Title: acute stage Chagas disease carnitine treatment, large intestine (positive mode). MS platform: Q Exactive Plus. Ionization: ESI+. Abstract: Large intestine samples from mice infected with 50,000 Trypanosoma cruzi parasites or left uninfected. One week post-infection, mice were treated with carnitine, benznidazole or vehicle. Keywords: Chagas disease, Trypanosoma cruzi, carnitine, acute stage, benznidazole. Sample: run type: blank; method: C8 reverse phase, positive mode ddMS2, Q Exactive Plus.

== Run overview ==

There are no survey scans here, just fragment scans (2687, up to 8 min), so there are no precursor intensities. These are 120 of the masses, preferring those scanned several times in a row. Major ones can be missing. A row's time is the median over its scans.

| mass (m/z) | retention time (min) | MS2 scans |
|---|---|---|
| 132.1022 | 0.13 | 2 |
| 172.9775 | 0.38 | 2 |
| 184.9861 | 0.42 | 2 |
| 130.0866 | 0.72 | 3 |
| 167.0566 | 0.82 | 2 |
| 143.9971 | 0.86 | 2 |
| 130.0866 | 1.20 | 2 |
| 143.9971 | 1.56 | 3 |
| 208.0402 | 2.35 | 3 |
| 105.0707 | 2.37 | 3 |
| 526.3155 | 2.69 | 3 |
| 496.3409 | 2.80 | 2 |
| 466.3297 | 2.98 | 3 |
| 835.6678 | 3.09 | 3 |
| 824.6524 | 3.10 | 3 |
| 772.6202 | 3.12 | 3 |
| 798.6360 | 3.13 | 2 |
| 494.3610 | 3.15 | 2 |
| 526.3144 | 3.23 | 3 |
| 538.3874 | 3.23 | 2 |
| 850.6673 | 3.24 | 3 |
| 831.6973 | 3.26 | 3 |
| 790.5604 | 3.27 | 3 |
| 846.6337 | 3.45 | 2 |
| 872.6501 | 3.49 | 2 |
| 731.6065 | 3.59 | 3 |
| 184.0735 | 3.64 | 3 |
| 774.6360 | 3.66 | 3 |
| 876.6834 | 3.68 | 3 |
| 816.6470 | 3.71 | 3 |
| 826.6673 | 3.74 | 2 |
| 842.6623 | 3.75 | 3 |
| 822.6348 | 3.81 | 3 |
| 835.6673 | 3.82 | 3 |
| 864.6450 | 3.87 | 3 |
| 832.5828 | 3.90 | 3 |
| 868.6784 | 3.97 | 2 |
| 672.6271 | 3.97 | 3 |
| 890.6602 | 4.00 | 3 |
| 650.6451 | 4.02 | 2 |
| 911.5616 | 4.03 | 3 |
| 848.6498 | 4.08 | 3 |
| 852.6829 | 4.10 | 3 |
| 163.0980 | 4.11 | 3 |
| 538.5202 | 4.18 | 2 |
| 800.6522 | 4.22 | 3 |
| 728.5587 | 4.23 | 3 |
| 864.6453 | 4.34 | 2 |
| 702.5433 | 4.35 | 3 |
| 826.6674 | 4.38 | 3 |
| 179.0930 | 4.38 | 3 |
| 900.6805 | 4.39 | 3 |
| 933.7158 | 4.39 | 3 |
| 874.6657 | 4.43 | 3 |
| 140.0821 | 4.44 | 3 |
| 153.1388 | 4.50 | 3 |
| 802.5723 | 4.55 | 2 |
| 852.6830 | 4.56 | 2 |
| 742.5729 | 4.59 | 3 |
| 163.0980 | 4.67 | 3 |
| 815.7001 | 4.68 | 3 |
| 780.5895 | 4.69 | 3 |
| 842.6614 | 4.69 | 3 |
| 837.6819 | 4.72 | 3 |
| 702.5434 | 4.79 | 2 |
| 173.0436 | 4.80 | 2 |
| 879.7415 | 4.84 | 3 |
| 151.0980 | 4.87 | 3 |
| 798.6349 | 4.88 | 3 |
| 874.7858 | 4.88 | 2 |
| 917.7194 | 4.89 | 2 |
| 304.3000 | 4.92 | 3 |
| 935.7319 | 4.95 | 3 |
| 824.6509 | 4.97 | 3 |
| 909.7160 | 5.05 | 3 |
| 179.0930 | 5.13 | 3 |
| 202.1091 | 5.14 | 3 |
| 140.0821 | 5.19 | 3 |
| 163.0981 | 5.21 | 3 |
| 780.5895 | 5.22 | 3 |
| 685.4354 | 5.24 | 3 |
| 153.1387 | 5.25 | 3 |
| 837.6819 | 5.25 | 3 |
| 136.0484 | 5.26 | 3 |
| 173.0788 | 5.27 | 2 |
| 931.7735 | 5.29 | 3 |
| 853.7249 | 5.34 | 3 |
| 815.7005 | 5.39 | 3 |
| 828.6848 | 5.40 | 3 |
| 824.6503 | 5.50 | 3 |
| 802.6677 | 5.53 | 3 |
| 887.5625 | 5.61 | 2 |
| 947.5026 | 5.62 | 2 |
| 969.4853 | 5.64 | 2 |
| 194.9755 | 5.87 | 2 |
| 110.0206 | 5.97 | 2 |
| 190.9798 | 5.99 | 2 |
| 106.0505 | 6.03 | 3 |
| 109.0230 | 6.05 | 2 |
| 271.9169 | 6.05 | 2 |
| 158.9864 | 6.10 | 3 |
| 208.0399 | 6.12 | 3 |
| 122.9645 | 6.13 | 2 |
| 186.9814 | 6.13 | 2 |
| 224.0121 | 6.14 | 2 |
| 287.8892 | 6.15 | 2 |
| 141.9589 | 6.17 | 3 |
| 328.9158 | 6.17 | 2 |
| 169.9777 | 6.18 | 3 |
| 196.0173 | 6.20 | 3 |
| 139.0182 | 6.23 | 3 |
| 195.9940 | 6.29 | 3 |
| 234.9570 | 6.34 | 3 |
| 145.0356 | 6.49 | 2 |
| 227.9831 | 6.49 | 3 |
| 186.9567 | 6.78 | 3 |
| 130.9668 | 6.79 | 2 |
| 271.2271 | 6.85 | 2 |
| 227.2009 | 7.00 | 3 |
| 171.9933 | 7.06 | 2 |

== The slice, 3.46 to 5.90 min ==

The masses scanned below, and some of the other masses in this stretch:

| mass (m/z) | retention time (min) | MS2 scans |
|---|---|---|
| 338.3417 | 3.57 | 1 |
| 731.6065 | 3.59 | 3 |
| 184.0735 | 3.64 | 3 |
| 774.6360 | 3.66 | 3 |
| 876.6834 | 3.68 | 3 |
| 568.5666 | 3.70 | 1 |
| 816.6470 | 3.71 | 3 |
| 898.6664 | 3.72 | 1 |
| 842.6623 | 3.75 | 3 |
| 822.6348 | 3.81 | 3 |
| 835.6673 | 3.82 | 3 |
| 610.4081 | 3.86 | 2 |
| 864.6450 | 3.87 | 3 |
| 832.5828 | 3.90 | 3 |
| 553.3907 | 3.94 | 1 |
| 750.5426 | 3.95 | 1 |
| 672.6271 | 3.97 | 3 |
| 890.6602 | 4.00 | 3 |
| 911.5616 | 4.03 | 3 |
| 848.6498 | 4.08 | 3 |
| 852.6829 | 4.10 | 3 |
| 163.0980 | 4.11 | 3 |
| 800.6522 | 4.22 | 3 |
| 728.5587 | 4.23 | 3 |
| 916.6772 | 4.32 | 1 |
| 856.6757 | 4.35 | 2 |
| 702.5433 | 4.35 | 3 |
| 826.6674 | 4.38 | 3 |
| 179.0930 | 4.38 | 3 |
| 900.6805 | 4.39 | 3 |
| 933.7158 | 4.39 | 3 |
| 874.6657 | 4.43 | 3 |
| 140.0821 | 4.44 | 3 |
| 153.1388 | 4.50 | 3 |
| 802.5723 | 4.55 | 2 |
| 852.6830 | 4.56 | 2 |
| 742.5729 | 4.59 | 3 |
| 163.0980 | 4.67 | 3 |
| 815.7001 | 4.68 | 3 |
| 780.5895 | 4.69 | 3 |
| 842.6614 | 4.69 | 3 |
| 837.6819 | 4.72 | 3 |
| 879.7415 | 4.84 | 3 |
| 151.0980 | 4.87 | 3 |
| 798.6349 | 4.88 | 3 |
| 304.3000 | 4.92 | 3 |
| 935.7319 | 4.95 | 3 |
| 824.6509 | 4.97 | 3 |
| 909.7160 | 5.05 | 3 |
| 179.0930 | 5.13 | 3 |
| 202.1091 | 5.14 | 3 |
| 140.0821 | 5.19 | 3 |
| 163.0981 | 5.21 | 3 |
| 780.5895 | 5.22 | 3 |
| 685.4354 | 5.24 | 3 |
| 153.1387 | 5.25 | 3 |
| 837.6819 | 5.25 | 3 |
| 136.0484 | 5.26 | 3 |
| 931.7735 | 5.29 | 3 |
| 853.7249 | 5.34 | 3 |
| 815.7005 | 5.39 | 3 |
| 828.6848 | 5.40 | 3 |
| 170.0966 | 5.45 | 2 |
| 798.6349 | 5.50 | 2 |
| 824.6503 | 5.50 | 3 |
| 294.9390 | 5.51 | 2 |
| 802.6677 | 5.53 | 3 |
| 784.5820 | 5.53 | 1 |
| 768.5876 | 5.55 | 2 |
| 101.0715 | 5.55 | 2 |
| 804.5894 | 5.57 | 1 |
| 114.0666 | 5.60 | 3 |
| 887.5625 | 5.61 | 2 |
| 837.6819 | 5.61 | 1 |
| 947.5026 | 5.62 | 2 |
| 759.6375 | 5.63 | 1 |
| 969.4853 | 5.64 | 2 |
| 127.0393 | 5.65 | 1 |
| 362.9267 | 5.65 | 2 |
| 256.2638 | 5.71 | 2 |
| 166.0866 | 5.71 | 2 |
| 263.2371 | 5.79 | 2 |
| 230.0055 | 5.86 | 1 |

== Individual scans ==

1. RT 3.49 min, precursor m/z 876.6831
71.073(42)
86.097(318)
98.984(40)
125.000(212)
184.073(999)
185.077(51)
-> [M+H]+ of PC O-44:6, C52H94NO7P.
Peak assignments: 86.097 C5H12N+ | 125.000 C2H6O4P+ | 184.073 C5H15NO4P+

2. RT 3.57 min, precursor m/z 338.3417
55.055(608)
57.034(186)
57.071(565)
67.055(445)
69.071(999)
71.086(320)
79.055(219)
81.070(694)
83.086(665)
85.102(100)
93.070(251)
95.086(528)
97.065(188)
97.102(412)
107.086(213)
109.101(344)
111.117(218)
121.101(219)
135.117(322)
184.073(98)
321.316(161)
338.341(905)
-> Ion formula C22H44NO+; adduct and structure open.
Peak assignments: 55.055 C4H7+ | 57.034 C3H5O+ | 57.071 C4H9+ | 67.055 C5H7+ | 69.071 C5H9+ | 71.086 C5H11+ | 79.055 C6H7+ | 81.070 C6H9+ | 83.086 C6H11+ | 85.102 C6H13+ | 93.070 C7H9+ | 95.086 C7H11+ | 97.065 C6H9O+ | 97.102 C7H13+ | 107.086 C8H11+ | 109.101 C8H13+ | 111.117 C8H15+ | 135.117 C10H15+ | 321.316 C22H41O+ (NH3 lost) | 338.341 C22H44NO+ precursor

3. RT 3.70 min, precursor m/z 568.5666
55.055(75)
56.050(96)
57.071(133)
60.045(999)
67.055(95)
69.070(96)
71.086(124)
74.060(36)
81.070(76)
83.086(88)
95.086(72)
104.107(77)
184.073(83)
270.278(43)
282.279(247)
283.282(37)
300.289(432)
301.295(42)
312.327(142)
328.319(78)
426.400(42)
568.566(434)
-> Ion formula C36H74NO3+; adduct and structure open.
Peak assignments: 55.055 C4H7+ | 56.050 C3H6N+ | 57.071 C4H9+ | 60.045 C2H6NO+ | 67.055 C5H7+ | 69.070 C5H9+ | 71.086 C5H11+ | 81.070 C6H9+ | 83.086 C6H11+ | 95.086 C7H11+ | 104.107 C5H14NO+ | 312.327 C20H42NO+ | 568.566 C36H74NO3+ precursor
Ranked candidates for C36H75NO4 [M+H-H2O]+: 0.17 CCCCCCCCCCCCCCCCCC(O)NC(CO)C(O)C(O)CCCCCCCCCCCCCC (in silico) | 0.83 something else

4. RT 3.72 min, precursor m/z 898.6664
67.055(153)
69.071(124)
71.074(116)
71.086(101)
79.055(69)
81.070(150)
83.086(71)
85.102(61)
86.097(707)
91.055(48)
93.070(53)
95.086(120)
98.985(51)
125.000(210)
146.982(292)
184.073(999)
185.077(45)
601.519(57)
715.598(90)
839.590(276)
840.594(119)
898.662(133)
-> This mass peaks at the same time as that of scan 1, and together they fit one molecule, C52H94NO7P, as [M+H]+ there and [M+Na]+ here. That would make the ion C52H94NNaO7P+.
Peak assignments: 67.055 C5H7+ | 69.071 C5H9+ | 71.086 C5H11+ | 79.055 C6H7+ | 81.070 C6H9+ | 83.086 C6H11+ | 85.102 C6H13+ | 86.097 C5H12N+ | 91.055 C7H7+ | 93.070 C7H9+ | 95.086 C7H11+ | 146.982 C2H5NaO4P+ | 898.662 C52H94NNaO7P+ precursor

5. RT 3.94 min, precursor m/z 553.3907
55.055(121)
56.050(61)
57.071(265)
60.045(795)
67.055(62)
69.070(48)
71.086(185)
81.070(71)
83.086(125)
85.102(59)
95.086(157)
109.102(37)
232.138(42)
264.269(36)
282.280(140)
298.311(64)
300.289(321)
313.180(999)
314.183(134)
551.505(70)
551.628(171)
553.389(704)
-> Best ion formula, uncertain: C30H58NaO5S+. This scan alone may not settle the call.

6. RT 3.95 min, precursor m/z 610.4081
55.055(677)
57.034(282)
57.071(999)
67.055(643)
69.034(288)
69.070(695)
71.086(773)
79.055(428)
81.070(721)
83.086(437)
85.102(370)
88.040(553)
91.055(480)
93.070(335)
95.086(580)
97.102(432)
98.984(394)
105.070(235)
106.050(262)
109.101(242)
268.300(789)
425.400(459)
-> Ion C30H61NO9P+, likely [M+H]+ of C30H60NO9P; structure open. Class: Glycerophospholipids.
Peak assignments: 55.055 C4H7+ | 57.034 C3H5O+ | 57.071 C4H9+ | 67.055 C5H7+ | 69.034 C4H5O+ | 69.070 C5H9+ | 71.086 C5H11+ | 79.055 C6H7+ | 81.070 C6H9+ | 83.086 C6H11+ | 85.102 C6H13+ | 88.040 C3H6NO2+ | 91.055 C7H7+ | 93.070 C7H9+ | 95.086 C7H11+ | 97.102 C7H13+ | 98.984 H4O4P+ | 105.070 C8H9+ | 106.050 C3H8NO3+ | 109.101 C8H13+ | 268.300 C18H38N+ | 425.400 C27H53O3+

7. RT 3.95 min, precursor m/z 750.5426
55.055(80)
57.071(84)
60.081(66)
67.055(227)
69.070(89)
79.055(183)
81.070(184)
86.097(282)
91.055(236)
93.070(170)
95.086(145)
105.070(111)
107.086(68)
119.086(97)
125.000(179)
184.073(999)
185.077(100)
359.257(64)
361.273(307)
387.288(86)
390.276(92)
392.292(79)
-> Best ion formula, uncertain: C41H78NNaO7P+. Class: Glycerophospholipids. Another ion of the same compound would help confirm this.
Peak assignments: 55.055 C4H7+ | 57.071 C4H9+ | 60.081 C3H10N+ | 67.055 C5H7+ | 69.070 C5H9+ | 79.055 C6H7+ | 81.070 C6H9+ | 86.097 C5H12N+ | 91.055 C7H7+ | 93.070 C7H9+ | 95.086 C7H11+ | 105.070 C8H9+ | 107.086 C8H11+ | 119.086 C9H11+ | 359.257 C21H36NaO3+ | 361.273 C21H38NaO3+ | 387.288 C23H40NaO3+ | 390.276 C18H42NNaO4P+

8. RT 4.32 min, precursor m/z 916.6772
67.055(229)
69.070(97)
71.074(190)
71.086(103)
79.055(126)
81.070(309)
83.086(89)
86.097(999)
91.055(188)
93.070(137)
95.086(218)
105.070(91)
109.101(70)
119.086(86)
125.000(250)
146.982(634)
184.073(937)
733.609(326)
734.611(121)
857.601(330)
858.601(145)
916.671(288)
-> Ion formula C52H96NNaO8P+; adduct and structure open. Class: Glycerophospholipids. Another ion of the same compound would help confirm this.
Peak assignments: 67.055 C5H7+ | 69.070 C5H9+ | 71.086 C5H11+ | 79.055 C6H7+ | 81.070 C6H9+ | 83.086 C6H11+ | 86.097 C5H12N+ | 91.055 C7H7+ | 93.070 C7H9+ | 95.086 C7H11+ | 105.070 C8H9+ | 109.101 C8H13+ | 119.086 C9H11+ | 146.982 C2H5NaO4P+ | 858.601 C48H86NNaO8P+ (C4H10 lost) | 916.671 C52H96NNaO8P+ precursor

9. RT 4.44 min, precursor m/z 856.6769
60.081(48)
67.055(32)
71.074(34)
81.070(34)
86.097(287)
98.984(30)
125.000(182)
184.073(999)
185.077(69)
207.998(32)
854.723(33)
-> Ion C49H95NO8P+, likely [M+H]+ of C49H94NO8P; structure open. Class: Glycerophospholipids.
Peak assignments: 60.081 C3H10N+ | 86.097 C5H12N+ | 125.000 C2H6O4P+ | 184.073 C5H15NO4P+

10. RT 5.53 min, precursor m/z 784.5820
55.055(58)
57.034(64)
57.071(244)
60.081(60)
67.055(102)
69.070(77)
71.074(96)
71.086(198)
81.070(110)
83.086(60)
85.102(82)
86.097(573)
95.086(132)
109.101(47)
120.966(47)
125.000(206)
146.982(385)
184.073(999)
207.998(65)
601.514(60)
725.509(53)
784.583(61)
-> Ion formula C42H84NNaO8P+; adduct and structure open. Class: Glycerophospholipids.
Peak assignments: 55.055 C4H7+ | 57.034 C3H5O+ | 57.071 C4H9+ | 60.081 C3H10N+ | 67.055 C5H7+ | 69.070 C5H9+ | 71.086 C5H11+ | 81.070 C6H9+ | 83.086 C6H11+ | 85.102 C6H13+ | 86.097 C5H12N+ | 95.086 C7H11+ | 109.101 C8H13+ | 146.982 C2H5NaO4P+ | 207.998 C3H8NNaO6P+ | 784.583 C42H84NNaO8P+ precursor

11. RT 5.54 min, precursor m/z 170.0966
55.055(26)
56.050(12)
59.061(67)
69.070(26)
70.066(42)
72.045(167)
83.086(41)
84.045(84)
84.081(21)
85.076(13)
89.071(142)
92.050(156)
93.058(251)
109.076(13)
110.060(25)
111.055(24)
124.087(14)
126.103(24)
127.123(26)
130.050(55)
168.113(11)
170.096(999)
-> Ion formula C12H12N+; adduct and structure open.

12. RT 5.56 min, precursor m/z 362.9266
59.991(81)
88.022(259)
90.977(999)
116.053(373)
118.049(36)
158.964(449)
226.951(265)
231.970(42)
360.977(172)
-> Likely salt cluster ion.

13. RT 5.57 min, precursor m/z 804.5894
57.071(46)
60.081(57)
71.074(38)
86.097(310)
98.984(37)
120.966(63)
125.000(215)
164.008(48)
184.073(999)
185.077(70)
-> Best ion formula, uncertain: C47H83NO7P+.
Peak assignments: 57.071 C4H9+ | 60.081 C3H10N+ | 86.097 C5H12N+ | 125.000 C2H6O4P+ | 184.073 C5H15NO4P+

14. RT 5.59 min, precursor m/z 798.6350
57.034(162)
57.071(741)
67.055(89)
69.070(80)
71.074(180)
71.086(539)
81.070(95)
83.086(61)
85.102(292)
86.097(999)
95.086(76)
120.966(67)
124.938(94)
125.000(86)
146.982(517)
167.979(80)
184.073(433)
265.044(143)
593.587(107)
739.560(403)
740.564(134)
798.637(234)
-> A weak lead: PC O-36:0, C44H90NO7P, [M+Na]+. Another ion of the same compound would help confirm this.
Peak assignments: 57.034 C3H5O+ | 57.071 C4H9+ | 67.055 C5H7+ | 69.070 C5H9+ | 71.086 C5H11+ | 81.070 C6H9+ | 83.086 C6H11+ | 85.102 C6H13+ | 86.097 C5H12N+ | 95.086 C7H11+ | 146.982 C2H5NaO4P+ | 265.044 C7H15NaO7P+ | 593.587 C39H77O3+ | 798.637 C44H90NNaO7P+ precursor

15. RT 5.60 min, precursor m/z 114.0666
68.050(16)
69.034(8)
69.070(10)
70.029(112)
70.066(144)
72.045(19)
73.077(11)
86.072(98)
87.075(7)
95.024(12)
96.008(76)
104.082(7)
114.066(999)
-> Ion C4H8N3O+, likely [M+H]+ of C4H7N3O; structure open.

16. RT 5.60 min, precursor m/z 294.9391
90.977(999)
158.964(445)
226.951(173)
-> Likely salt cluster ion.

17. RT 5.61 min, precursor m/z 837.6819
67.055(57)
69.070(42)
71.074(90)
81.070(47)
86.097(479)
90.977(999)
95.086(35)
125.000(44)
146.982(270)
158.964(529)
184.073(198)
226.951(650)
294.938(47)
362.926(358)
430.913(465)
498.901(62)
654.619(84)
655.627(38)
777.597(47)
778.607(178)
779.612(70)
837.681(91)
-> Ion formula C47H95N2NaO6P+; adduct and structure open. Another ion of the same compound would help confirm this. Some main peaks are unassigned, so the spectrum may be mixed.

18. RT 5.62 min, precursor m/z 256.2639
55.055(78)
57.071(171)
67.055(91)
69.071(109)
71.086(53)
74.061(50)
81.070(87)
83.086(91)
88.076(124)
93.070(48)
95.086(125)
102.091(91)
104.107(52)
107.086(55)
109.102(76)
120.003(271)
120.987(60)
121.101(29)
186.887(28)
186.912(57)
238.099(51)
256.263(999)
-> Ion formula C16H34NO+; adduct and structure open.
Peak assignments: 55.055 C4H7+ | 57.071 C4H9+ | 67.055 C5H7+ | 69.071 C5H9+ | 71.086 C5H11+ | 74.061 C3H8NO+ | 81.070 C6H9+ | 83.086 C6H11+ | 88.076 C4H10NO+ | 93.070 C7H9+ | 95.086 C7H11+ | 102.091 C5H12NO+ | 104.107 C5H14NO+ | 107.086 C8H11+ | 109.102 C8H13+ | 256.263 C16H34NO+ precursor

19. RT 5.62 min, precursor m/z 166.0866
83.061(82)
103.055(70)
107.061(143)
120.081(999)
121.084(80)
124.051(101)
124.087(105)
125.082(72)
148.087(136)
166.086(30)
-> [M+H]+ of C9H11NO2, probably Phenylalanine, NC(Cc1ccccc1)C(=O)O. Class: Carboxylic acids and derivatives.
Peak assignments: 103.055 C8H7+ (CH5NO2 lost) | 120.081 C8H10N+ phenylalanine immonium | 166.086 C9H12NO2+ precursor
Ranked candidates for C9H11NO2 [M+H]+: 0.88 Phenylalanine, NC(Cc1ccccc1)C(=O)O | 0.12 something else

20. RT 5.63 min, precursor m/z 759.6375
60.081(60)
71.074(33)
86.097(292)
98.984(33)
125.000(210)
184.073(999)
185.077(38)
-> SM 38:1;O2, C43H87N2O6P, [M+H]+; sphingomyelin by its class-specific fragments. Only the total of carbons and double bonds is known.
Peak assignments: 60.081 C3H10N+ | 86.097 C5H12N+ | 125.000 C2H6O4P+ | 184.073 C5H15NO4P+

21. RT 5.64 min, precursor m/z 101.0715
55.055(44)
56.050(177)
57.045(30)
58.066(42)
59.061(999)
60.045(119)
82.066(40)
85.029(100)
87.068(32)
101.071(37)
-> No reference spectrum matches. Formula: undetermined. Precursor loses C2H2O to 59.061, CH3NO to 56.050.

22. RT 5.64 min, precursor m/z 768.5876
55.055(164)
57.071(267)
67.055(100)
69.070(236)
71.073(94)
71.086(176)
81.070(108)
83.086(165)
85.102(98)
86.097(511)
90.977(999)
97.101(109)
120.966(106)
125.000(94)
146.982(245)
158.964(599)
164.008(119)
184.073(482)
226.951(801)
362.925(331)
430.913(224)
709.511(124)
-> Best ion formula, uncertain: C42H84NNaO7P+. This scan alone may not settle the call. Some main peaks are unassigned, so the spectrum may be mixed.

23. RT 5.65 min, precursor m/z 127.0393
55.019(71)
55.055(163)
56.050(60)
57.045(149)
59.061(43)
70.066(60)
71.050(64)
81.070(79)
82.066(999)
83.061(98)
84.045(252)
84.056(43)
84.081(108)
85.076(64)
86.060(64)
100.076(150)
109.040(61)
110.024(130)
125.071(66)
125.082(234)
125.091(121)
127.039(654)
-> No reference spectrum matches. Formula: undetermined. By mass alone: 71.050 C4H7O+.

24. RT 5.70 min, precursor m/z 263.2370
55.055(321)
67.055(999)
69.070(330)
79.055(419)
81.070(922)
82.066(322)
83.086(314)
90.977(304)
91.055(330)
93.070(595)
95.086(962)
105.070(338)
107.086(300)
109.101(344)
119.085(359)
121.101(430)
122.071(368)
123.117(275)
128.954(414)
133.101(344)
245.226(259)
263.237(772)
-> Ion formula C18H31O+; adduct and structure open. Class: Fatty Acyls.
Peak assignments: 55.055 C4H7+ | 67.055 C5H7+ | 69.070 C5H9+ | 79.055 C6H7+ | 81.070 C6H9+ | 83.086 C6H11+ | 91.055 C7H7+ | 93.070 C7H9+ | 95.086 C7H11+ | 105.070 C8H9+ | 107.086 C8H11+ | 109.101 C8H13+ | 119.085 C9H11+ | 123.117 C9H15+ | 133.101 C10H13+ | 245.226 C18H29+ (H2O lost) | 263.237 C18H31O+ precursor

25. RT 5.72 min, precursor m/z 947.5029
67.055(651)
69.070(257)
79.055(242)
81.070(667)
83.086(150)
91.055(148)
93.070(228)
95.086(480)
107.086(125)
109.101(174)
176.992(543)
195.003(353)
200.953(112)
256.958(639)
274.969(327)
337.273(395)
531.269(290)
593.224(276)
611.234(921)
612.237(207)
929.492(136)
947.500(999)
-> Best ion formula, uncertain: C45H82NaO15P2+.
Peak assignments: 67.055 C5H7+ | 69.070 C5H9+ | 79.055 C6H7+ | 81.070 C6H9+ | 83.086 C6H11+ | 91.055 C7H7+ | 93.070 C7H9+ | 95.086 C7H11+ | 107.086 C8H11+ | 109.101 C8H13+ | 176.992 C3H7NaO5P+ | 195.003 C3H9NaO6P+ | 337.273 C19H38NaO3+ | 929.492 C45H80NaO14P2+ (H2O lost) | 947.500 C45H82NaO15P2+ precursor

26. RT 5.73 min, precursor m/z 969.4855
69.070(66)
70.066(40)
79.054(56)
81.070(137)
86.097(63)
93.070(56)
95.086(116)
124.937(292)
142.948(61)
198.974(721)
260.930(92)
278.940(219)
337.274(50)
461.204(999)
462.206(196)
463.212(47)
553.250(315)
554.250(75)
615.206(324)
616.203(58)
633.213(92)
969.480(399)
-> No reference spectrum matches. Formula: undetermined. By mass alone: 95.086 C7H11+, 93.070 C7H9+, 86.097 C5H12N+, 81.070 C6H9+, 79.054 C6H7+, 69.070 C5H9+.

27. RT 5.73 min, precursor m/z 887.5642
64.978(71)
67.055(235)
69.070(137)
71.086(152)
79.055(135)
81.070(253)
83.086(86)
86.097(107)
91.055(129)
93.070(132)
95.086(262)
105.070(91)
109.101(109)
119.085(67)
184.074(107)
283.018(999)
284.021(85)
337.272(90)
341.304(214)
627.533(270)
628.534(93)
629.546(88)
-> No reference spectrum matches. Formula: undetermined. By mass alone: 119.085 C9H11+, 109.101 C8H13+, 105.070 C8H9+, 95.086 C7H11+, 93.070 C7H9+, 91.055 C7H7+, 86.097 C5H12N+, 83.086 C6H11+, 81.070 C6H9+, 79.055 C6H7+, 71.086 C5H11+, 69.070 C5H9+, 67.055 C5H7+.

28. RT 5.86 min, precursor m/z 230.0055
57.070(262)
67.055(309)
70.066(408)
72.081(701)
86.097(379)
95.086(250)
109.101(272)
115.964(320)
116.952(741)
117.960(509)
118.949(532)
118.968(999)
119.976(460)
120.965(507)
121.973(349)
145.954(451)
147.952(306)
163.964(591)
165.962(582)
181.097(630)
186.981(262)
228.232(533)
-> Likely inorganic or metal-containing ion. This scan alone may not settle the call.

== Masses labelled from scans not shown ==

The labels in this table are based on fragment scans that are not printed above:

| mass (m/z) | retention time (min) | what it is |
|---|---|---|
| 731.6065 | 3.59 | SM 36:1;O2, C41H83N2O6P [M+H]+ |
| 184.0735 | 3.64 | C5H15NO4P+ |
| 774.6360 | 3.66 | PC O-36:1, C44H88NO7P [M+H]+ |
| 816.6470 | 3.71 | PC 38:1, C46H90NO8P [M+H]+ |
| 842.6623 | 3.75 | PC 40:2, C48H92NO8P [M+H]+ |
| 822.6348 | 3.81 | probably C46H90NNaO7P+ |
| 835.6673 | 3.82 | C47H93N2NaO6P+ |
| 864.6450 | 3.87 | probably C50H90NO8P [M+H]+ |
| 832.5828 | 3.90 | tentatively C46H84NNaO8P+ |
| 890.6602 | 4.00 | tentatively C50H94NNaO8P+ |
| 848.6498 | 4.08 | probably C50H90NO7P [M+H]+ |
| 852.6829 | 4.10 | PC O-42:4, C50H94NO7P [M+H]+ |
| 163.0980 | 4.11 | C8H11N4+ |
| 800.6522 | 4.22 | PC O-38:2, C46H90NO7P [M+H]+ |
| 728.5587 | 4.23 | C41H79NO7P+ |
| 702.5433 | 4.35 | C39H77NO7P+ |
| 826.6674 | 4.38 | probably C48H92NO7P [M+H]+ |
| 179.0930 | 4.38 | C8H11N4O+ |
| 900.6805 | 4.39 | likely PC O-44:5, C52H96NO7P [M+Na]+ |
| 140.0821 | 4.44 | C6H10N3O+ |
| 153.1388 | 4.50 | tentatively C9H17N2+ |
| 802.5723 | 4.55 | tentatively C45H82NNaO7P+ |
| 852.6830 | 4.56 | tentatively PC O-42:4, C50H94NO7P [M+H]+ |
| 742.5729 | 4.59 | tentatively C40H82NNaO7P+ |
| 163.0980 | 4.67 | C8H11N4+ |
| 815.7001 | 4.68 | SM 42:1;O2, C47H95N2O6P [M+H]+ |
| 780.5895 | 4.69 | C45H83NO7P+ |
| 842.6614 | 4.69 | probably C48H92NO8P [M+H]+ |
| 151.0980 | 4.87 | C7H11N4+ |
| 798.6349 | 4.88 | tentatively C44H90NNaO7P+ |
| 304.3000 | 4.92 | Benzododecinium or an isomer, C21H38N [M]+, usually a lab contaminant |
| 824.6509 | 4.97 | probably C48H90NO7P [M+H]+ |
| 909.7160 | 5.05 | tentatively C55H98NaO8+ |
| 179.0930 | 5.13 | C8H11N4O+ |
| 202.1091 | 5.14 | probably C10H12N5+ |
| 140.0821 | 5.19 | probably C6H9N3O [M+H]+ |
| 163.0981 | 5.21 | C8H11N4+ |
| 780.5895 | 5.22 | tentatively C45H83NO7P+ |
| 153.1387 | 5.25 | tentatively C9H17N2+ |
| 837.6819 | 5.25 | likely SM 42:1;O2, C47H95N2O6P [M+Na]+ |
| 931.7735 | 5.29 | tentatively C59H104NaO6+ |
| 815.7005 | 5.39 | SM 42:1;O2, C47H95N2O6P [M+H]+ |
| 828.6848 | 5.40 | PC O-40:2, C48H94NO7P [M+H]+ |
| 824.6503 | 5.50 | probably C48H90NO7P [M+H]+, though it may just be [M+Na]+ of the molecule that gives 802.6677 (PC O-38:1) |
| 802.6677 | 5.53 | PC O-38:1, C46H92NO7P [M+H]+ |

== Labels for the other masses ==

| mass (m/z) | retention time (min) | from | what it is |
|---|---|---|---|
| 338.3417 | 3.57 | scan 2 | C22H44NO+ |
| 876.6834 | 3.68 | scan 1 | PC O-44:6, C52H94NO7P [M+H]+ |
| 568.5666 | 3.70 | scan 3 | C36H74NO3+ |
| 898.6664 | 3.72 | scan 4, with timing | probably [M+Na]+ of the molecule that gives 876.6834 (PC O-44:6) |
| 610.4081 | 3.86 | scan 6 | probably C30H60NO9P [M+H]+ |
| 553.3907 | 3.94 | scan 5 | tentatively C30H58NaO5S+ |
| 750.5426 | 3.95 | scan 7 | tentatively C41H78NNaO7P+ |
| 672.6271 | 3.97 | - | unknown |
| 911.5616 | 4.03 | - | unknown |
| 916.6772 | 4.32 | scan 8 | probably C52H96NNaO8P+ |
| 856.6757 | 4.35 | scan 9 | probably C49H94NO8P [M+H]+ |
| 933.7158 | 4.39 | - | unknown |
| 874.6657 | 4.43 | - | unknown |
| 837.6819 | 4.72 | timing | probably [M+Na]+ of the molecule that gives 815.7001 (SM 42:1;O2) |
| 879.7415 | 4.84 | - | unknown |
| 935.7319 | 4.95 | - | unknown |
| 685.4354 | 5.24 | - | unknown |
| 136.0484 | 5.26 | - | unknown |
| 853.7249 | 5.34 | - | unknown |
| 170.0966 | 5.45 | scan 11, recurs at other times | probably C12H12N+ (perhaps background, or a peak's tail) |
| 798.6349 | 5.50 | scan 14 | tentatively PC O-36:0, C44H90NO7P [M+Na]+ |
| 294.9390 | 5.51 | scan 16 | probably a salt cluster ion |
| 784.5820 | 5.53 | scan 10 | C42H84NNaO8P+ |
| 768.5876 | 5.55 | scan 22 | tentatively C42H84NNaO7P+ (the spectrum may be mixed) |
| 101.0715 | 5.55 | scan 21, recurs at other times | unknown (perhaps background, or a peak's tail) |
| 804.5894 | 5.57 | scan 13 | tentatively C47H83NO7P+ |
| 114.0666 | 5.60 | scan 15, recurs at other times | probably C4H7N3O [M+H]+ (perhaps background, or a peak's tail) |
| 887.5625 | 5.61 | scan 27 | unknown |
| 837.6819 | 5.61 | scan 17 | probably C47H95N2NaO6P+ (the spectrum may be mixed) |
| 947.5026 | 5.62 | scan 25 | tentatively C45H82NaO15P2+ |
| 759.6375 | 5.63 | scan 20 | SM 38:1;O2, C43H87N2O6P [M+H]+ |
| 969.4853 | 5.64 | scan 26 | unknown |
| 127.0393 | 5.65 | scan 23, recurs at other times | unknown (perhaps background, or a peak's tail) |
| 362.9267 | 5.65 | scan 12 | probably a salt cluster ion |
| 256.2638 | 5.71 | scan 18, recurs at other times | C16H34NO+ (perhaps background, or a peak's tail) |
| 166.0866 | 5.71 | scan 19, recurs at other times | likely Phenylalanine, C9H11NO2 [M+H]+ (perhaps background, or a peak's tail) |
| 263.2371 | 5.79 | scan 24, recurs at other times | C18H31O+ (perhaps background, or a peak's tail) |
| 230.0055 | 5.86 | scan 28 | probably an inorganic or metal-containing ion |

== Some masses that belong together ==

- At 3.68 min, 2 masses probably come from one molecule, PC O-44:6 (C52H94NO7P): 876.6834 [M+H]+ and 898.6664 [M+Na]+.
- At 4.68 min, 2 masses probably come from one molecule, SM 42:1;O2 (C47H95N2O6P): 815.7001 [M+H]+ and 837.6819 [M+Na]+.